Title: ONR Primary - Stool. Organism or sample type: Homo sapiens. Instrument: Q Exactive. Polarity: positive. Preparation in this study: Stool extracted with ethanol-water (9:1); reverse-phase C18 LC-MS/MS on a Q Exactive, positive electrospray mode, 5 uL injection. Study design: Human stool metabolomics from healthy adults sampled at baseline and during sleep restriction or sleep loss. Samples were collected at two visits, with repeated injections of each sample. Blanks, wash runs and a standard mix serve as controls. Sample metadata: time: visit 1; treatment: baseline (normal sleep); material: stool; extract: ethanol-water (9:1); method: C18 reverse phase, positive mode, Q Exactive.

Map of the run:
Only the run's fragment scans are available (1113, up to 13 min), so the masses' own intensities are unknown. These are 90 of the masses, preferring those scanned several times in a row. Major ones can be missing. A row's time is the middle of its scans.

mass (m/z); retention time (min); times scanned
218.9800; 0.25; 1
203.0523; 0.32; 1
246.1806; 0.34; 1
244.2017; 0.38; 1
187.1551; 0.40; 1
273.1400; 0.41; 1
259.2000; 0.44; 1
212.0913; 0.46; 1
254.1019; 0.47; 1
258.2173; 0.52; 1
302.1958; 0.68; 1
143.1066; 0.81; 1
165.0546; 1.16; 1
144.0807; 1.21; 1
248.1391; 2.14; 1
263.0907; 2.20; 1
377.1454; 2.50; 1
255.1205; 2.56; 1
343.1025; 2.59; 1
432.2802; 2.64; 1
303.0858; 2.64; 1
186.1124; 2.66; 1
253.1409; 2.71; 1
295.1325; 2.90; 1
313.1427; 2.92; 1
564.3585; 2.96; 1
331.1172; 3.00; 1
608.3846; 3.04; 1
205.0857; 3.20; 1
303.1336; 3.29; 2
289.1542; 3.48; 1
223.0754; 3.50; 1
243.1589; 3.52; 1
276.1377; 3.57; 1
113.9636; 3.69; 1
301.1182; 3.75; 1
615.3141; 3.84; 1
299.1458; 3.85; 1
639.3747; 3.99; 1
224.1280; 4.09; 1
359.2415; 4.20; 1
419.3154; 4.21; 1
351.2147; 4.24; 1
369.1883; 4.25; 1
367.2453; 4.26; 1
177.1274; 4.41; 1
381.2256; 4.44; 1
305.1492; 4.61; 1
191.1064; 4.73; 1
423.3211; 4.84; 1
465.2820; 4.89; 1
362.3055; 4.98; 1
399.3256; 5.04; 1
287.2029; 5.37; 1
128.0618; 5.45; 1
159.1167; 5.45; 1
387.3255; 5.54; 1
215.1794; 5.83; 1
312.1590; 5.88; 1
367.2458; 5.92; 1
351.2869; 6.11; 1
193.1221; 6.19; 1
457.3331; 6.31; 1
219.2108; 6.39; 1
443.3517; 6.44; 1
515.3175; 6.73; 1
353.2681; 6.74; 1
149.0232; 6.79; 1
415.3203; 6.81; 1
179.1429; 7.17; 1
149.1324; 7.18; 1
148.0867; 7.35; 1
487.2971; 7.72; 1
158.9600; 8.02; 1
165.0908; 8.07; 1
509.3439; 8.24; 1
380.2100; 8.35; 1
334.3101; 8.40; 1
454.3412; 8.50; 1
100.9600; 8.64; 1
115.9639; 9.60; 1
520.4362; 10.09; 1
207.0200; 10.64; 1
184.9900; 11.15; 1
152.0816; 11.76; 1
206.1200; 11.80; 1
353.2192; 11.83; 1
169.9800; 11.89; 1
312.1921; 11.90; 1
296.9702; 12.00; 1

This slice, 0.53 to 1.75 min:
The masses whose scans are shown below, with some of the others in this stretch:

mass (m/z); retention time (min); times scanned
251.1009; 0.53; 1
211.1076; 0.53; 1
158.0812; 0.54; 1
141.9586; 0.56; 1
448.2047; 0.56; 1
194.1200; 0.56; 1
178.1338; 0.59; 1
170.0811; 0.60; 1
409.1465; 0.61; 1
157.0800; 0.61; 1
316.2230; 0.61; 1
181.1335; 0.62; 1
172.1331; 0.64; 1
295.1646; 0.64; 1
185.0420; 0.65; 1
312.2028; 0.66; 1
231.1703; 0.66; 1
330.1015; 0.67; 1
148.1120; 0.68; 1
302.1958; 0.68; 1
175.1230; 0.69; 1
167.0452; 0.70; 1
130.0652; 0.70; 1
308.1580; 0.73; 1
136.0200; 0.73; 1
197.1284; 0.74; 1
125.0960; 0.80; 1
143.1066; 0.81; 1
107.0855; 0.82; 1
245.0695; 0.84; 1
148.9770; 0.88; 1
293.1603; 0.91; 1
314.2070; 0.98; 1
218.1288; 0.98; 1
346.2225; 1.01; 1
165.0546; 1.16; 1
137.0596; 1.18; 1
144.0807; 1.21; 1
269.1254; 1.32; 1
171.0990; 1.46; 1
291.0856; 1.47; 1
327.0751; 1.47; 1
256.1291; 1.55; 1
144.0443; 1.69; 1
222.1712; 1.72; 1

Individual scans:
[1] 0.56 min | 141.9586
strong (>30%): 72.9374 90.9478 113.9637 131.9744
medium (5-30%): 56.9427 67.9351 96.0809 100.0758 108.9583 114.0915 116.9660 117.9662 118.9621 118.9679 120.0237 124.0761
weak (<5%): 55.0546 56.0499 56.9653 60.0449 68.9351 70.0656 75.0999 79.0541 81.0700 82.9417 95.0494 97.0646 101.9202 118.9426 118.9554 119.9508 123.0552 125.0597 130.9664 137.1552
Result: Likely inorganic or metal-containing ion.

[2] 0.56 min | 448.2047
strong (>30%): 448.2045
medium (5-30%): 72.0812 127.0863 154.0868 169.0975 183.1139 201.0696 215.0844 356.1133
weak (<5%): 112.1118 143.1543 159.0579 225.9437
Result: Low-mass fragments fit 169.0975 C8H13N2O2+, 154.0868 C8H12NO2+, 143.1543 C8H19N2+, 127.0863 C6H11N2O+, 112.1118 C7H14N+, 72.0812 C4H10N+.

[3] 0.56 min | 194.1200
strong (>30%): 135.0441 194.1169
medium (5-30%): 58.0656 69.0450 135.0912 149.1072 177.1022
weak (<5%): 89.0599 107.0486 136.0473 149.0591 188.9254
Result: Likely formula C11H15NO2 ([M+H]+, ion C11H16NO2+).
Peak formulas, by exact mass: m/z 194.1169 precursor; m/z 135.0441 C8H7O2+ (C3H9N lost); m/z 58.0656 C3H8N+

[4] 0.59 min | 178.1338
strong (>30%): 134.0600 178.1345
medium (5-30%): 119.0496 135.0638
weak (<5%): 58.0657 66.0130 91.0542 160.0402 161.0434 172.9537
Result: Best ion formula, uncertain: C10H16N3+. This ion alone may not settle the call.

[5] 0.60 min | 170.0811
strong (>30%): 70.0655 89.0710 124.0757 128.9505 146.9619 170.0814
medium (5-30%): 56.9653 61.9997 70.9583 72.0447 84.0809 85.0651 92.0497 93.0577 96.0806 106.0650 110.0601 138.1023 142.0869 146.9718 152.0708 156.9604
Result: Best ion formula, uncertain: C8H12NO3+.

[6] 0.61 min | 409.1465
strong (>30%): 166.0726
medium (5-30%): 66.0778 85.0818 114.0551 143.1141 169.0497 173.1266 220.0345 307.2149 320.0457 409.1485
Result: Low-mass fragments fit 169.0497 C8H9O4+, 166.0726 C6H8N5O+, 114.0551 C5H8NO2+. Candidate ion formulas, none certain: C16H21N6O7+ 0.30.

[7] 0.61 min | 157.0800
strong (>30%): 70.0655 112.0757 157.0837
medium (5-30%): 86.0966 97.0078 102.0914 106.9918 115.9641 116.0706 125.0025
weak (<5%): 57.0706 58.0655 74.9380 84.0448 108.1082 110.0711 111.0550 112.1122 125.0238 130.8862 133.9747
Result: Low-mass fragments fit 70.0655 C4H8N+.

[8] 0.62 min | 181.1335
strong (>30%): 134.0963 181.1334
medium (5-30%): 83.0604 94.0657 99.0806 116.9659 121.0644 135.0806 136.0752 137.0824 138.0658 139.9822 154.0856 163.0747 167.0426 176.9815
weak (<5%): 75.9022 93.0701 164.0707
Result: Likely formula C10H16N2O ([M+H]+, ion C10H17N2O+).
Peak formulas, by exact mass: m/z 181.1334 precursor; m/z 136.0752 C8H10NO+ (C2H7N lost); m/z 135.0806 C9H11O+ (CH6N2 lost); m/z 134.0963 C9H12N+ (CH5NO lost); m/z 121.0644 C8H9O+ (C2H8N2 lost); m/z 99.0806 C6H11O+ (C4H6N2 lost); m/z 94.0657 C6H8N+ (C4H9NO lost); m/z 93.0701 C7H9+ (C3H8N2O lost); m/z 83.0604 C4H7N2+ (C6H10O lost)

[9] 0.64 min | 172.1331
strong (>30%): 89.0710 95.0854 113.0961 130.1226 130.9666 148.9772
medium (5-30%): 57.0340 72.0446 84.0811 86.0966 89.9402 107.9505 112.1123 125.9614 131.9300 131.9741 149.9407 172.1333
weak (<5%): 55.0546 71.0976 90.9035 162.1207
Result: Likely formula C9H17NO2 ([M+H]+, ion C9H18NO2+).
Candidates for C9H17NO2 [M+H]+, with the chance of each: N-(6-oxoheptyl)acetamide, CC(=O)CCCCCNC(C)=O: 9%; N-(5-oxoheptyl)acetamide, CCC(=O)CCCCNC(C)=O: 6%; N-(7-oxoheptyl)acetamide, CC(=O)NCCCCCCC=O: 4%; other: 81%
Peak formulas, by exact mass: m/z 172.1333 precursor; m/z 130.1226 C7H16NO+ (C2H2O lost); m/z 113.0961 C7H13O+ (C2H5NO lost); m/z 112.1123 C7H14N+ (C2H4O2 lost); m/z 95.0854 C7H11+ (C2H7NO2 lost); m/z 86.0966 C5H12N+ (C4H6O2 lost); m/z 84.0811 C5H10N+ (C4H8O2 lost); m/z 72.0446 C3H6NO+; m/z 57.0340 C3H5O+

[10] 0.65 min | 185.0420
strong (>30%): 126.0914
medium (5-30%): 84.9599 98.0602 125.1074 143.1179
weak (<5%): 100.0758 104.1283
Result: Best ion formula, uncertain: C6H10NaO5+. This spectrum alone may not be enough to confirm it. Some main peaks are unassigned, so the spectrum may be mixed.

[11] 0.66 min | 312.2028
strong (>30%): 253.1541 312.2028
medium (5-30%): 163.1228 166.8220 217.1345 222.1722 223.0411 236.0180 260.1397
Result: Low-mass fragments fit 163.1228 C10H15N2+. Candidate ion formulas, none certain: C14H26N5O3+ 0.44.

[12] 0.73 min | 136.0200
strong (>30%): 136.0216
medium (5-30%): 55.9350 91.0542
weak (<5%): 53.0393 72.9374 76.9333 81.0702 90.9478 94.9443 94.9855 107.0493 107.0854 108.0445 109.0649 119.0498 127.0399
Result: Unknown.

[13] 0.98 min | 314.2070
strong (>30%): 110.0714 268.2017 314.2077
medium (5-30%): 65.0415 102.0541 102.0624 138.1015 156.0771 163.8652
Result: Likely formula C15H27N3O4 ([M+H]+, ion C15H28N3O4+).
Candidates for C15H27N3O4 [M+H]+, with the chance of each: CCCCCC(O)C(CCO)n1cnc(CC(N)C(=O)O)c1 (in silico): 15%; other: 85%
Peak formulas, by exact mass: m/z 314.2077 precursor; m/z 268.2017 C14H26N3O2+ (CH2O2 lost); m/z 156.0771 C6H10N3O2+; m/z 110.0714 C5H8N3+; m/z 102.0541 C4H8NO2+

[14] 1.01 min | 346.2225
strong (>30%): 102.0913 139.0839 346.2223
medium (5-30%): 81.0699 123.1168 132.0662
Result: Low-mass fragments fit 123.1168 C9H15+, 102.0913 C5H12NO+, 81.0699 C6H9+.

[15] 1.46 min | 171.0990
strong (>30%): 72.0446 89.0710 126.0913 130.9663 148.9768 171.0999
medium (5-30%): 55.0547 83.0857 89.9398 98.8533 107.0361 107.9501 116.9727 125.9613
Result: Low-mass fragments fit 126.0913 C7H12NO+.

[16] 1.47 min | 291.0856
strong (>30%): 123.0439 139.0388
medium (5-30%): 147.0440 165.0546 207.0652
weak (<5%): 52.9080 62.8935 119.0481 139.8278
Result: [M+H]+ of epicatechin (C15H14O6); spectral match. Oc1cc(O)c2c(c1)OC(c1ccc(O)c(O)c1)C(O)C2 Ambiguous: 3`,4,4`,5,7-Pentahydroxyflavan (Oc1cc(O)c2c(c1)OC(c1ccc(O)c(O)c1)CC2O) fits too.
Peak formulas, by exact mass: m/z 207.0652 C11H11O4+ (C4H4O2 lost); m/z 165.0546 C9H9O3+; m/z 147.0440 C9H7O2+; m/z 139.0388 C7H7O3+; m/z 123.0439 C7H7O2+

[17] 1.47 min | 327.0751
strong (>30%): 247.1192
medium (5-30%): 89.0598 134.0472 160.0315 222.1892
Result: Losses from the precursor: SO3 to 247.1192. Candidate ion formulas, none certain: C12H15N4O5S+ 0.51. The first would be C12H14N4O5S as [M+H]+. If C12H15N4O5S+: assigned ions: 247.1192 C12H15N4O2+, 89.0598 C4H9O2+.

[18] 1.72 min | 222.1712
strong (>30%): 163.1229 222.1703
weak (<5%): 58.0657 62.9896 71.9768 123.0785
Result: Likely formula C11H19N5 ([M+H]+, ion C11H20N5+).
Peak formulas, by exact mass: m/z 222.1703 precursor; m/z 163.1229 C10H15N2+ (CH5N3 lost)

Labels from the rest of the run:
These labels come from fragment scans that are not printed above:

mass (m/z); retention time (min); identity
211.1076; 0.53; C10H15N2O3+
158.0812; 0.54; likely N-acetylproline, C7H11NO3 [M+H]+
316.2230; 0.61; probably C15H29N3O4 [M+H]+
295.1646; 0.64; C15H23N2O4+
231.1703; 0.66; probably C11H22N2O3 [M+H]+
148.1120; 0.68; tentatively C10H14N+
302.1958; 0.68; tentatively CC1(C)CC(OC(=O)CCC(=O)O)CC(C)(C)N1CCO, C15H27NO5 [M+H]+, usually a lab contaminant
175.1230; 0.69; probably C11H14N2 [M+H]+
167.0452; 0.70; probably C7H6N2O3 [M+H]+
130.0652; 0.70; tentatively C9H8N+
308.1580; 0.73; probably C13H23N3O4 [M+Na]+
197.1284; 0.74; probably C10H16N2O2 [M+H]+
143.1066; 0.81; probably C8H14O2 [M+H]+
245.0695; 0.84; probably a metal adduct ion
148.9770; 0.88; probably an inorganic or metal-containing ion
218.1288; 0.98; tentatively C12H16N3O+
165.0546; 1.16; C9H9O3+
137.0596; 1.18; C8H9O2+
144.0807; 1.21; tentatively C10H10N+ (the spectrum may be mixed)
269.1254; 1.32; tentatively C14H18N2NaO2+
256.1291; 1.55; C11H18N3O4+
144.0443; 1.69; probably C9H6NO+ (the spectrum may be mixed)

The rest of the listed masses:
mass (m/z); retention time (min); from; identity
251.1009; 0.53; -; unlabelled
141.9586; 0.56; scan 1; probably an inorganic or metal-containing ion
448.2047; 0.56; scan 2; unlabelled
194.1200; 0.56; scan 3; probably C11H15NO2 [M+H]+
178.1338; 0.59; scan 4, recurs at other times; tentatively C10H16N3+ (perhaps background, or a peak's tail)
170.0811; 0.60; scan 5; tentatively C8H12NO3+
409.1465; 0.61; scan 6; unlabelled
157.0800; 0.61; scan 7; unlabelled
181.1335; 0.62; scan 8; probably C10H16N2O [M+H]+
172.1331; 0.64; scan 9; probably C9H17NO2 [M+H]+
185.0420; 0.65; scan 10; tentatively C6H10NaO5+ (the spectrum may be mixed)
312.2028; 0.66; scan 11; unlabelled
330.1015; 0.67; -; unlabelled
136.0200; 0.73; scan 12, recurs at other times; unlabelled (perhaps background, or a peak's tail)
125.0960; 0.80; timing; probably [M+H-H2O]+ of the molecule that gives 143.1066 (C8H14O2)
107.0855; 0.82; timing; probably [M+H-2H2O]+ of the molecule that gives 143.1066 (C8H14O2)
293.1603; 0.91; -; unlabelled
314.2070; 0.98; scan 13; probably C15H27N3O4 [M+H]+
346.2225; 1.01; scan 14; unlabelled
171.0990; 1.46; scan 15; unlabelled
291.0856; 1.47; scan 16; putatively epicatechin or an isomer, C15H14O6 [M+H]+
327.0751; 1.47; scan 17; unlabelled
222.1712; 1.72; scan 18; probably C11H19N5 [M+H]+

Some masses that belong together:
- At 0.81 min, 3 masses probably come from one molecule, C8H14O2: 143.1066 [M+H]+, 125.0960 [M+H-H2O]+ and 107.0855 [M+H-2H2O]+.